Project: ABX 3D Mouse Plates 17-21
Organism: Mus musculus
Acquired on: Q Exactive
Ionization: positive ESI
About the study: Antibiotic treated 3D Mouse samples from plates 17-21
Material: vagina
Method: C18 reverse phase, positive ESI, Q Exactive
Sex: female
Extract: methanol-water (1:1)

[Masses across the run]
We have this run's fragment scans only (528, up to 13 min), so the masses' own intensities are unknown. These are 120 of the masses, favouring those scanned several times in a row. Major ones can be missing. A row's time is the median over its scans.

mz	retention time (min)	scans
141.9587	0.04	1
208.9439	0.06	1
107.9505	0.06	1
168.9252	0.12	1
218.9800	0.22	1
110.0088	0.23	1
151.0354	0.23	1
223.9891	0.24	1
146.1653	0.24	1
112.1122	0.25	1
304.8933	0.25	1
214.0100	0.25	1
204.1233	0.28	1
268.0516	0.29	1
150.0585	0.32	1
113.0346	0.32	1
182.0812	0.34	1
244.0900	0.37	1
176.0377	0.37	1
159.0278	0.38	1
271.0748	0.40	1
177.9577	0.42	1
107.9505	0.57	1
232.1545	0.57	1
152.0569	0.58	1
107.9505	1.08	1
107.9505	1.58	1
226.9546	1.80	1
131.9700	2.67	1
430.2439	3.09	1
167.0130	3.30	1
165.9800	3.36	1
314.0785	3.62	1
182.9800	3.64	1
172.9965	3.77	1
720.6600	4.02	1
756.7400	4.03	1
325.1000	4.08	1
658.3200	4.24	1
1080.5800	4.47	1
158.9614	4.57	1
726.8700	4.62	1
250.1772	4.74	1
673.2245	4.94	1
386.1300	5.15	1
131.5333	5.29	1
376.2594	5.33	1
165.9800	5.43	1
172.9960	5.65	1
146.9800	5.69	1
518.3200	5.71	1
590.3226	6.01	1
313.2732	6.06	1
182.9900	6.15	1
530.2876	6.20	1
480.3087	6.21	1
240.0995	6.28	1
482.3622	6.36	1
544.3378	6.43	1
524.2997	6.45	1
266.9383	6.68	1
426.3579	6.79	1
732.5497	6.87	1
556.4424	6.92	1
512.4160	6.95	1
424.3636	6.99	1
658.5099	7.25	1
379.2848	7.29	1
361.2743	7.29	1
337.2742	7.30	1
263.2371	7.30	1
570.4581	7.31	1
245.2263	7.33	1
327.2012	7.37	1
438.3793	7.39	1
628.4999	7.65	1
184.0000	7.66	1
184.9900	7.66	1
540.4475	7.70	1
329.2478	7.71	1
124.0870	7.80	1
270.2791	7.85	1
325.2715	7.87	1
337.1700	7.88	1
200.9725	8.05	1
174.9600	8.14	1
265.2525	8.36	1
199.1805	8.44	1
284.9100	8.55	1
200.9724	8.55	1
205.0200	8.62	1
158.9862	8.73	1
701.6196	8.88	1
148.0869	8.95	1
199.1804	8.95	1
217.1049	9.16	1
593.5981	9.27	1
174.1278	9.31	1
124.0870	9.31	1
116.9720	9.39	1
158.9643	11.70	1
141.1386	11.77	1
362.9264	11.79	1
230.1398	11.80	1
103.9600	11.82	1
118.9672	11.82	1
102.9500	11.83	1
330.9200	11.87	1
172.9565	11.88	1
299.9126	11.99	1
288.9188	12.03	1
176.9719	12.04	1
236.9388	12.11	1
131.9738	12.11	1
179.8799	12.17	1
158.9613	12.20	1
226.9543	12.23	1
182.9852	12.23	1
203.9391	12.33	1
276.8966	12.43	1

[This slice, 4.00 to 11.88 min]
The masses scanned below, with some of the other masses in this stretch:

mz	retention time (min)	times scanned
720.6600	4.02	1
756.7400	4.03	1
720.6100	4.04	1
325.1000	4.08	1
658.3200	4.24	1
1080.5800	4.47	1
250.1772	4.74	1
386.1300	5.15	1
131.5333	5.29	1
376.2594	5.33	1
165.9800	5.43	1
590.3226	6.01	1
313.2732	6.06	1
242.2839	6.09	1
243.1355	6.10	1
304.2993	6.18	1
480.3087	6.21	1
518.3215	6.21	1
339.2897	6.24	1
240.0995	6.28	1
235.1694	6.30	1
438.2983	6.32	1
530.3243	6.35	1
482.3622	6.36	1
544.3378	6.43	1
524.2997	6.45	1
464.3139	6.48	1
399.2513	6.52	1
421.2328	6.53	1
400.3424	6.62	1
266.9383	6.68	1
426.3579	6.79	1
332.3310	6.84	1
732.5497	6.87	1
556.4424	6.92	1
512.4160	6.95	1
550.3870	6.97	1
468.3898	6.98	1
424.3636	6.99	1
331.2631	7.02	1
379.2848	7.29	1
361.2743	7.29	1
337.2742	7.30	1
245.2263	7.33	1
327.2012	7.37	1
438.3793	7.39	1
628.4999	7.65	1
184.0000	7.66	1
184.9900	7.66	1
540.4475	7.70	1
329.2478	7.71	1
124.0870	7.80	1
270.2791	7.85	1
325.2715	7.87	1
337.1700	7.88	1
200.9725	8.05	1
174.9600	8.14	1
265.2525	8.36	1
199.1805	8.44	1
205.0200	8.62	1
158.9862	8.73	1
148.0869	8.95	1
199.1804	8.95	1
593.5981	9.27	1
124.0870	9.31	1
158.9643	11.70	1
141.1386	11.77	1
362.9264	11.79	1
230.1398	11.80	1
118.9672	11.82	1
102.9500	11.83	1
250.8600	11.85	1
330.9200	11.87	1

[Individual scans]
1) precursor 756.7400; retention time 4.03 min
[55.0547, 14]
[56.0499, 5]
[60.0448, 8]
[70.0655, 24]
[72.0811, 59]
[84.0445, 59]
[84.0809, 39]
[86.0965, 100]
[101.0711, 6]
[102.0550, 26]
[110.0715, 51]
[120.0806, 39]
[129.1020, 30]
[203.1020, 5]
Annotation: Unknown.

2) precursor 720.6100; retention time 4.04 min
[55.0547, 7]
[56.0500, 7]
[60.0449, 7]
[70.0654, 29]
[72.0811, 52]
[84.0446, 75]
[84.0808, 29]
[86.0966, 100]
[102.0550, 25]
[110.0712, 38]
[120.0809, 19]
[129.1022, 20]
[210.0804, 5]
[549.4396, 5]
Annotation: Unknown.

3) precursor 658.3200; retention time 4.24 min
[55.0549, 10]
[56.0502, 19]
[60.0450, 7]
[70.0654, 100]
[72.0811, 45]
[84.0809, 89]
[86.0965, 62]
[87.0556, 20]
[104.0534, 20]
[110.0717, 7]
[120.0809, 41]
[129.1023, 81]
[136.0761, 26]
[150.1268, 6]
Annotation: Unassigned.

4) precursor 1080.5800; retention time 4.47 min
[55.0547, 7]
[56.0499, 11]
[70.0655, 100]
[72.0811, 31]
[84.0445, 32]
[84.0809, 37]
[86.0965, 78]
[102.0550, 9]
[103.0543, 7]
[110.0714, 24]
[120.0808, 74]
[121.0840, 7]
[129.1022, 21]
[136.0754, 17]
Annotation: Not annotated.

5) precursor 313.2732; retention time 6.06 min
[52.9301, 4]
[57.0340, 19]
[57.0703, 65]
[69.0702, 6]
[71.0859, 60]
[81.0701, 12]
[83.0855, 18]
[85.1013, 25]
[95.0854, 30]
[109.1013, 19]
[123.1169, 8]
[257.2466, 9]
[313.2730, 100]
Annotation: Ion formula C19H37O3+; adduct and structure open. (p = 1.00). Likely class: Glycerolipids. May be an in-source fragment.
Peaks: 57.0340 = C3H5O+; 57.0703 = C4H9+; 69.0702 = C5H9+; 71.0859 = C5H11+; 81.0701 = C6H9+; 83.0855 = C6H11+; 85.1013 = C6H13+; 95.0854 = C7H11+; 109.1013 = C8H13+; 123.1169 = C9H15+ loss of C10H22O3; 313.2730 = precursor

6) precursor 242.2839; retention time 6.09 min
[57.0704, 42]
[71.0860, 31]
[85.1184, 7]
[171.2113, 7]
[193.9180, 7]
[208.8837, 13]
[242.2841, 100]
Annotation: Ion formula C16H36N+; adduct and structure open. (p = 1.00). Likely class: Organonitrogen compounds.
Peaks: 57.0704 = C4H9+ loss of C12H27N; 71.0860 = C5H11+ loss of C11H25N; 171.2113 = C12H27+ loss of C4H9N; 242.2841 = precursor

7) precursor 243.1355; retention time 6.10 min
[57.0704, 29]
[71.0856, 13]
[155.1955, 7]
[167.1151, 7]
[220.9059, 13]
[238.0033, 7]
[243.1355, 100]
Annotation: Ion formula C14H20NaO2+; adduct and structure open. Another ion of the same compound would help confirm this. (p = 0.97).
Peaks: 57.0704 = C4H9+ loss of C10H11NaO2; 71.0856 = C5H11+ loss of C9H9NaO2; 243.1355 = precursor

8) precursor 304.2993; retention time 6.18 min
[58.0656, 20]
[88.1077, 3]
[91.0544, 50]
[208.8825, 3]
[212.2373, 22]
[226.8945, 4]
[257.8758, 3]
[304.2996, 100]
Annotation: Benzododecinium, CCCCCCCCCCCC[N+](C)(C)Cc1ccccc1 or a close isomer (C21H38N, [M]+). (p = 0.96). Likely class: Benzene and substituted derivatives.
Peaks: 58.0656 = C3H8N+; 91.0544 = C7H7+; 212.2373 = C14H30N+ loss of C7H8; 304.2996 = precursor

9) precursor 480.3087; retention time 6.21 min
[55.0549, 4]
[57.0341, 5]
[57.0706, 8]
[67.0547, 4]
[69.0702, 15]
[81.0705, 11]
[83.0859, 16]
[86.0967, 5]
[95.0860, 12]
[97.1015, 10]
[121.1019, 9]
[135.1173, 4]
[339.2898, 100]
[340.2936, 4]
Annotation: Lipid: LPE 18:1 (C23H46NO7P, [M+H]+).
Peaks: 55.0549 = C4H7+; 57.0341 = C3H5O+; 57.0706 = C4H9+; 67.0547 = C5H7+; 69.0702 = C5H9+; 81.0705 = C6H9+; 83.0859 = C6H11+; 95.0860 = C7H11+; 97.1015 = C7H13+; 121.1019 = C9H13+; 339.2898 = C21H39O3+ loss of C2H8NO4P

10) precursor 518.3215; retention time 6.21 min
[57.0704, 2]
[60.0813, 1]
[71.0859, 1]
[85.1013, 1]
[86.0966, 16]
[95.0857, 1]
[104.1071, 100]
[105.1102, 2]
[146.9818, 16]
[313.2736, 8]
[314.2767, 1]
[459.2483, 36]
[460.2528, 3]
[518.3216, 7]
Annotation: Lipid LPC 16:0 (C24H50NO7P, [M+Na]+), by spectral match. The spectrum gives chain length, not branching or attachment site.
Peaks: 57.0704 = C4H9+; 60.0813 = C3H10N+; 71.0859 = C5H11+; 86.0966 = C5H12N+; 95.0857 = C7H11+; 104.1071 = C5H14NO+; 146.9818 = C2H5NaO4P+; 313.2736 = C19H37O3+; 459.2483 = C21H41NaO7P+ loss of C3H9N; 518.3216 = precursor

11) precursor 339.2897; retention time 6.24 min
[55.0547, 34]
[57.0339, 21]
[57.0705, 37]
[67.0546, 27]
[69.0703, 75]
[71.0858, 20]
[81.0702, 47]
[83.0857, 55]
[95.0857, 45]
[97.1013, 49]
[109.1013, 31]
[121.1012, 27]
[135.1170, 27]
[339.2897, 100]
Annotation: Ion formula C21H39O3+; adduct and structure open. (p = 1.00). Likely class: Glycerolipids.
Peaks: 55.0547 = C4H7+; 57.0339 = C3H5O+; 57.0705 = C4H9+; 67.0546 = C5H7+; 69.0703 = C5H9+; 71.0858 = C5H11+; 81.0702 = C6H9+; 83.0857 = C6H11+; 95.0857 = C7H11+; 97.1013 = C7H13+; 109.1013 = C8H13+; 121.1012 = C9H13+; 135.1170 = C10H15+; 339.2897 = precursor

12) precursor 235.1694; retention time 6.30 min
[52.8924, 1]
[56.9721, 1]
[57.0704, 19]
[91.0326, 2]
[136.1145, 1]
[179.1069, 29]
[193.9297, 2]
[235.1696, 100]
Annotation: Ion C15H23O2+, likely [M+H]+ of C15H22O2; structure open. (p = 0.97).
Possible structures for C15H22O2 [M+H]+ (probability): 3,5-Ditert-butyl-4-hydroxybenzaldehyde, CC(C)(C)c1cc(C=O)cc(C(C)(C)C)c1O, p=0.46; 3,5-Di-tert-butylsalicylaldehyde, CC(C)(C)c1cc(C=O)c(O)c(C(C)(C)C)c1, p=0.09; something else, p=0.45
Peaks: 57.0704 = C4H9+ loss of C11H14O2; 179.1069 = C11H15O2+ loss of C4H8; 235.1696 = precursor

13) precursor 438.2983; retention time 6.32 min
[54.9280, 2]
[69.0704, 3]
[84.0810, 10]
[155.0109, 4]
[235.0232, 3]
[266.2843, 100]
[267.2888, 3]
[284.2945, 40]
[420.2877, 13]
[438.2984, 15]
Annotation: C21H44NO6P, seen as [M+H]+: LPE O-16:1. Compound class: ether lysophosphatidylethanolamine.
Peaks: 84.0810 = C5H10N+; 155.0109 = C3H8O5P+; 266.2843 = C18H36N+ loss of C3H9O6P; 284.2945 = C18H38NO+ loss of C3H7O5P; 420.2877 = C21H43NO5P+ loss of H2O; 438.2984 = precursor

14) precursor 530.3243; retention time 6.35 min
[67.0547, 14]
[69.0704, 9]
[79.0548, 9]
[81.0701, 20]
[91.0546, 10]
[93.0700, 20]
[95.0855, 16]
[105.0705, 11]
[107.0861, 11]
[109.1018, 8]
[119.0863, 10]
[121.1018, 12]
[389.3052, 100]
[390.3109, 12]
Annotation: lysophosphatidylethanolamine; LPE 22:4; C27H48NO7P; [M+H]+.
Peaks: 67.0547 = C5H7+; 69.0704 = C5H9+; 79.0548 = C6H7+; 81.0701 = C6H9+; 91.0546 = C7H7+; 93.0700 = C7H9+; 95.0855 = C7H11+; 105.0705 = C8H9+; 107.0861 = C8H11+; 109.1018 = C8H13+; 119.0863 = C9H11+; 121.1018 = C9H13+; 389.3052 = C25H41O3+ loss of C2H8NO4P

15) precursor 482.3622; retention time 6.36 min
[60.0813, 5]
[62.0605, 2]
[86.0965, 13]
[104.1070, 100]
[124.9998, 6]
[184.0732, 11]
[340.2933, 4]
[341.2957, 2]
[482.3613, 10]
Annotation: C24H52NO6P, seen as [M+H]+: LPC O-16:0.
Peaks: 60.0813 = C3H10N+; 86.0965 = C5H12N+; 104.1070 = C5H14NO+; 124.9998 = C2H6O4P+; 184.0732 = C5H15NO4P+; 482.3613 = precursor

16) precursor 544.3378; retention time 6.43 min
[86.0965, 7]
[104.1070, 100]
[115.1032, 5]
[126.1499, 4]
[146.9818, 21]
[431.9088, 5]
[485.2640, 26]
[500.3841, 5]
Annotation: Ion C26H52NNaO7P+, likely [M+Na]+ of C26H52NO7P; structure open. (p = 0.97).
Peaks: 86.0965 = C5H12N+; 104.1070 = C5H14NO+; 146.9818 = C2H5NaO4P+; 485.2640 = C23H43NaO7P+ loss of C3H9N

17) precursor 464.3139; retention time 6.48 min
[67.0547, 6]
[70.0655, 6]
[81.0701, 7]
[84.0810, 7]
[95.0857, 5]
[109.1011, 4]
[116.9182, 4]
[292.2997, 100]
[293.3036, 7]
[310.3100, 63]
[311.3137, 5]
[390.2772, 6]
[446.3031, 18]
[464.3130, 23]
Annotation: Ion C23H47NO6P+, likely [M+H]+ of C23H46NO6P; structure open. (p = 0.96). Likely class: Glycerophospholipids.
Possible structures for C23H46NO6P [M+H]+ (probability): CCCCCC=CCC=CCCCCCCCCNCCOP(=O)(O)OCC(O)CO (in silico), p=0.13; something else, p=0.87
Peaks: 67.0547 = C5H7+; 70.0655 = C4H8N+; 81.0701 = C6H9+; 84.0810 = C5H10N+; 95.0857 = C7H11+; 109.1011 = C8H13+; 292.2997 = C20H38N+ loss of C3H9O6P; 310.3100 = C20H40NO+ loss of C3H7O5P; 390.2772 = C20H41NO4P+ loss of C3H6O2; 446.3031 = C23H45NO5P+ loss of H2O; 464.3130 = precursor

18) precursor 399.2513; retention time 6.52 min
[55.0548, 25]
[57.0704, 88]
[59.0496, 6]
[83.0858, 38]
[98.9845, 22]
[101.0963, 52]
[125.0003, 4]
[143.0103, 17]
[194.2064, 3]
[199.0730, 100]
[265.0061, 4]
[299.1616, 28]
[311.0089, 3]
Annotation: [M+H]+ of C18H39O7P: Tri(butoxyethyl)phosphate, CCCCOCCOP(=O)(OCCOCCCC)OCCOCCCC. (p = 0.97). Likely class: Organic phosphoric acids and derivatives.
Possible structures for C18H39O7P [M+H]+ (probability): Tri(butoxyethyl)phosphate, CCCCOCCOP(=O)(OCCOCCCC)OCCOCCCC, p=0.97; something else, p=0.03
Peaks: 55.0548 = C4H7+; 57.0704 = C4H9+ (piece *CCCC); 59.0496 = C3H7O+; 83.0858 = C6H11+; 98.9845 = H4O4P+; 101.0963 = C6H13O+ (piece *CCOCCCC); 125.0003 = C2H6O4P+; 143.0103 = C2H8O5P+; 199.0730 = C6H16O5P+; 299.1616 = C12H28O6P+ (piece *OP(=O)(OCCOCCCC)OCCOCCCC)

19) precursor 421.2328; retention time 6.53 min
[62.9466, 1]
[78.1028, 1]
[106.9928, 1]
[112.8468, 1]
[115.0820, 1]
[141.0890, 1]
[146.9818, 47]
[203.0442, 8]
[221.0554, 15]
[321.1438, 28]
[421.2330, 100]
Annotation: Elutes with scan 18, and together they fit one molecule, C18H39O7P, as [M+H]+ there and [M+Na]+ here. So this ion is probably C18H39NaO7P+.
Possible structures for C18H39O7P [M+Na]+ (probability): Tri(butoxyethyl)phosphate, CCCCOCCOP(=O)(OCCOCCCC)OCCOCCCC, p=0.17; something else, p=0.83
Peaks: 146.9818 = C2H5NaO4P+; 203.0442 = C6H13NaO4P+; 221.0554 = C6H15NaO5P+; 321.1438 = C12H27NaO6P+ loss of C6H12O; 421.2330 = precursor

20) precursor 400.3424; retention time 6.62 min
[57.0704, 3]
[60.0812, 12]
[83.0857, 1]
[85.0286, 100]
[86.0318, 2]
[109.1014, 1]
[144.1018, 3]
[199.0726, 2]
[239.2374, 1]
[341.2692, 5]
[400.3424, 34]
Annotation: Ion formula C23H46NO4+; adduct and structure open. (p = 1.00). Likely class: Fatty Acyls.
Peaks: 60.0812 = C3H10N+; 85.0286 = C4H5O2+; 341.2692 = C20H37O4+ loss of C3H9N; 400.3424 = precursor

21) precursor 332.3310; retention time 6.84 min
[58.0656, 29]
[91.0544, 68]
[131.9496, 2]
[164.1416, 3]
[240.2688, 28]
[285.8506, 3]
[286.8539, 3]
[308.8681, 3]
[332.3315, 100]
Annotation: Benzyl-dimethyl-tetradecylammonium, CCCCCCCCCCCCCC[N+](C)(C)Cc1ccccc1 or a close isomer (C23H42N, [M]+). (p = 0.96). Likely class: Benzene and substituted derivatives.
Peaks: 58.0656 = C3H8N+; 91.0544 = C7H7+; 240.2688 = C16H34N+ loss of C7H8; 332.3315 = precursor

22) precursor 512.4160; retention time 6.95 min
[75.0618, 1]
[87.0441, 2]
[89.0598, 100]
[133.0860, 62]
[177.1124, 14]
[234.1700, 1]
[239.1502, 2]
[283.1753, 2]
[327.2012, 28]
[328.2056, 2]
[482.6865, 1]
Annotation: Ion C26H58NO8+, likely [M+NH4]+ of C26H54O8; structure open. (p = 0.96). Likely class: Organooxygen compounds.
Peaks: 89.0598 = C4H9O2+; 133.0860 = C6H13O3+; 177.1124 = C8H17O4+; 327.2012 = C14H31O8+ loss of C12H27N

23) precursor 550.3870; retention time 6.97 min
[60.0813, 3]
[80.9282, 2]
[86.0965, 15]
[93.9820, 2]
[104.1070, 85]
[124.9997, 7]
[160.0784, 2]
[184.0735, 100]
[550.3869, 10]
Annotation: lysophosphatidylcholine; LPC 20:1; C28H56NO7P; [M+H]+.
Peaks: 86.0965 = C5H12N+; 104.1070 = C5H14NO+; 124.9997 = C2H6O4P+; 184.0735 = C5H15NO4P+; 550.3869 = precursor

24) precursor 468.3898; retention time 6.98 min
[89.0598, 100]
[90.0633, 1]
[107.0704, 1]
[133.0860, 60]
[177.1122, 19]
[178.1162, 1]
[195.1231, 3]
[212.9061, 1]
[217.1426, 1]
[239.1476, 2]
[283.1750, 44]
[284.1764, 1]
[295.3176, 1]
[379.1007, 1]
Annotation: Ion C24H54NO7+, likely [M+NH4]+ of C24H50O7; structure open. (p = 0.90). Likely class: Organooxygen compounds.
Possible structures for C24H50O7 [M+NH4]+ (probability): Hexaethylene glycol monododecyl ether, CCCCCCCCCCCCOCCOCCOCCOCCOCCOCCO, p=0.15; CCCCCCCCCCC(C)OCCOCCOCCOCCOCCOCCO (in silico), p=0.05; CCCCCCCC(CCCC)OCCOCCOCCOCCOCCOCCO, p=0.04; something else, p=0.76
Peaks: 283.1750 = C12H27O7+ loss of C12H27N

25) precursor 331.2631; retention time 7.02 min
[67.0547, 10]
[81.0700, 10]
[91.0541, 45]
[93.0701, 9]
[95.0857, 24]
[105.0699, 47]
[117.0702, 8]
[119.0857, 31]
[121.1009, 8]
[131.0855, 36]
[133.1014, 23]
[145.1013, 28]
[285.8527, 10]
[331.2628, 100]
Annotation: Ion formula C22H35O2+; adduct and structure open. (p = 1.00).
Peaks: 67.0547 = C5H7+; 81.0700 = C6H9+; 91.0541 = C7H7+; 93.0701 = C7H9+; 95.0857 = C7H11+; 105.0699 = C8H9+; 117.0702 = C9H9+; 119.0857 = C9H11+; 121.1009 = C9H13+; 131.0855 = C10H11+; 133.1014 = C10H13+ loss of C12H22O2; 145.1013 = C11H13+ loss of C11H22O2; 331.2628 = precursor

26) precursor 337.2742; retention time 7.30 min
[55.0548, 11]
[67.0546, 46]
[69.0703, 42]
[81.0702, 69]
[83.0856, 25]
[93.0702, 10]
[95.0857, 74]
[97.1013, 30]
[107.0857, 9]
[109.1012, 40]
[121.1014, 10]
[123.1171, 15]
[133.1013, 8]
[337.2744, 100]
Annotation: Ion formula C21H37O3+; adduct and structure open. (p = 1.00).
Peaks: 55.0548 = C4H7+; 67.0546 = C5H7+; 69.0703 = C5H9+; 81.0702 = C6H9+; 83.0856 = C6H11+; 93.0702 = C7H9+; 95.0857 = C7H11+; 97.1013 = C7H13+; 107.0857 = C8H11+; 109.1012 = C8H13+; 121.1014 = C9H13+; 123.1171 = C9H15+; 133.1013 = C10H13+; 337.2744 = precursor

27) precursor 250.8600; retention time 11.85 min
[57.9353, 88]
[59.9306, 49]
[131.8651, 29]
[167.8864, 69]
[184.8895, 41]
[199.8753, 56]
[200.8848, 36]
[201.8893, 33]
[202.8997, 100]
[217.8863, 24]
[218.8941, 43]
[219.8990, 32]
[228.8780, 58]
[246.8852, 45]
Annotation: Reads as inorganic or metal-containing ion. (p = 0.80)

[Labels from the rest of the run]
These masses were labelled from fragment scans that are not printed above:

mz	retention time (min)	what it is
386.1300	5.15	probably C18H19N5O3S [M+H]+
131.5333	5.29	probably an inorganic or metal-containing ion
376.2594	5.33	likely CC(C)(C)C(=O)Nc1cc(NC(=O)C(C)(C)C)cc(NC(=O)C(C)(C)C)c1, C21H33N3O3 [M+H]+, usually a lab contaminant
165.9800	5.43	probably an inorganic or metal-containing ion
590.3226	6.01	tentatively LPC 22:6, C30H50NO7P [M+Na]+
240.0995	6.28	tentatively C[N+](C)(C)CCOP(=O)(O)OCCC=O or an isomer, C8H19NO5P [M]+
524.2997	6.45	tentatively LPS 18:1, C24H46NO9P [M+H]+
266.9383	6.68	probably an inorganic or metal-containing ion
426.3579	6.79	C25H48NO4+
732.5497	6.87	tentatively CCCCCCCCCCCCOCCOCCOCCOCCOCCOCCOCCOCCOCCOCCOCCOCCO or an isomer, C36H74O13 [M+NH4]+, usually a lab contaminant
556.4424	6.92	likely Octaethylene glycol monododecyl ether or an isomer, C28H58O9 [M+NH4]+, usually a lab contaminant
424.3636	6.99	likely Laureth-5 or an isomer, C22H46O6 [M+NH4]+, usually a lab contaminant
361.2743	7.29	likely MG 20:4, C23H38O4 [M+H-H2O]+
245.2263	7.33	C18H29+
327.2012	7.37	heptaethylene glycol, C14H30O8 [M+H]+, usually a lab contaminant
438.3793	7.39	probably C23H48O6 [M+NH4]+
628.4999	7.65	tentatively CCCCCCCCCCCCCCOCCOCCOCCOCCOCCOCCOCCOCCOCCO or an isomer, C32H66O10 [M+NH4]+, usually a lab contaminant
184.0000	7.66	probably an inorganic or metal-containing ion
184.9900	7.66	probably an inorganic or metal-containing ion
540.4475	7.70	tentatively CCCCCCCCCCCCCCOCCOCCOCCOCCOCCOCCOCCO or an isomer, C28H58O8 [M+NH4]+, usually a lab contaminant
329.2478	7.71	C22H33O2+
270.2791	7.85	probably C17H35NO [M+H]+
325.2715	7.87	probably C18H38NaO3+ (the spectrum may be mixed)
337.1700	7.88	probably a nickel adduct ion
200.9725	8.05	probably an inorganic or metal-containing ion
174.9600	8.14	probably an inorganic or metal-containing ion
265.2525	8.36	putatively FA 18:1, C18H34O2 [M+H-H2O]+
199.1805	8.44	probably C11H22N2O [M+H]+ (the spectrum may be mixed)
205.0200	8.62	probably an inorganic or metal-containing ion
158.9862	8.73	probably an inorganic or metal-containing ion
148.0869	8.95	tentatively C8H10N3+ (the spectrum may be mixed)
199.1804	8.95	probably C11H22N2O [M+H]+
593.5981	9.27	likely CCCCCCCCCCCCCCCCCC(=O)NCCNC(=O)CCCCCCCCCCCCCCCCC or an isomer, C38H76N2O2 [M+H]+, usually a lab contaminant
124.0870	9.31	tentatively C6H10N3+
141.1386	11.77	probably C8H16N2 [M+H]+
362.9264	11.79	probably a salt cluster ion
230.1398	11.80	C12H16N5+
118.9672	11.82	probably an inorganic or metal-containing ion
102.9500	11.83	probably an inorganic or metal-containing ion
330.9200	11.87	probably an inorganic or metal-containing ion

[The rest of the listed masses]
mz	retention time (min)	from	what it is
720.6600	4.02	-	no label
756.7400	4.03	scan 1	no label
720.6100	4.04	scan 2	no label
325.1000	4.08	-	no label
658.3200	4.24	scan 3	no label
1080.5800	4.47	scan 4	no label
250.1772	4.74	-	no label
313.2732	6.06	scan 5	C19H37O3+
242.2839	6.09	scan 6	C16H36N+
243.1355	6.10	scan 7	probably C14H20NaO2+
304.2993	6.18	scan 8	Benzododecinium or an isomer, C21H38N [M]+, usually a lab contaminant
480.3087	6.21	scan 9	LPE 18:1, C23H46NO7P [M+H]+
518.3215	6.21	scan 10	putatively LPC 16:0, C24H50NO7P [M+Na]+
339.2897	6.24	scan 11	C21H39O3+
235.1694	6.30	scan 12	probably C15H22O2 [M+H]+
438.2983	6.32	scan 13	putatively LPE O-16:1, C21H44NO6P [M+H]+
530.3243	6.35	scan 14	LPE 22:4, C27H48NO7P [M+H]+
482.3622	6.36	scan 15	putatively LPC O-16:0, C24H52NO6P [M+H]+
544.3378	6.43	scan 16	probably C26H52NO7P [M+Na]+
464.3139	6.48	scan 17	probably C23H46NO6P [M+H]+
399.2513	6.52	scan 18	Tri(butoxyethyl)phosphate, C18H39O7P [M+H]+, usually a lab contaminant
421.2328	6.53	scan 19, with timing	probably [M+Na]+ of the molecule that gives 399.2513 (Tri(butoxyethyl)phosphate), usually a lab contaminant
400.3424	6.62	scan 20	C23H46NO4+
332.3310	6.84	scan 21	Benzyl-dimethyl-tetradecylammonium or an isomer, C23H42N [M]+, usually a lab contaminant
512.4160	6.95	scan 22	probably C26H54O8 [M+NH4]+, in a PEG-type series, so probably a contaminant
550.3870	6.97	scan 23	LPC 20:1, C28H56NO7P [M+H]+
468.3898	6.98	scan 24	probably C24H50O7 [M+NH4]+, in a PEG-type series, so probably a contaminant
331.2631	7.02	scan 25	C22H35O2+
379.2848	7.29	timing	probably [M+H]+ of the molecule that gives 361.2743 (likely MG 20:4)
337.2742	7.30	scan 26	C21H37O3+
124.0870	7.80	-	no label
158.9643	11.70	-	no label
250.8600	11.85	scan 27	probably an inorganic or metal-containing ion

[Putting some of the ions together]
- At 6.52 min, 2 masses probably come from one molecule, Tri(butoxyethyl)phosphate (C18H39O7P), usually a lab contaminant: 399.2513 [M+H]+ and 421.2328 [M+Na]+.
- At 7.29 min, 2 masses probably come from one molecule, likely MG 20:4 (C23H38O4): 361.2743 [M+H-H2O]+ and 379.2848 [M+H]+.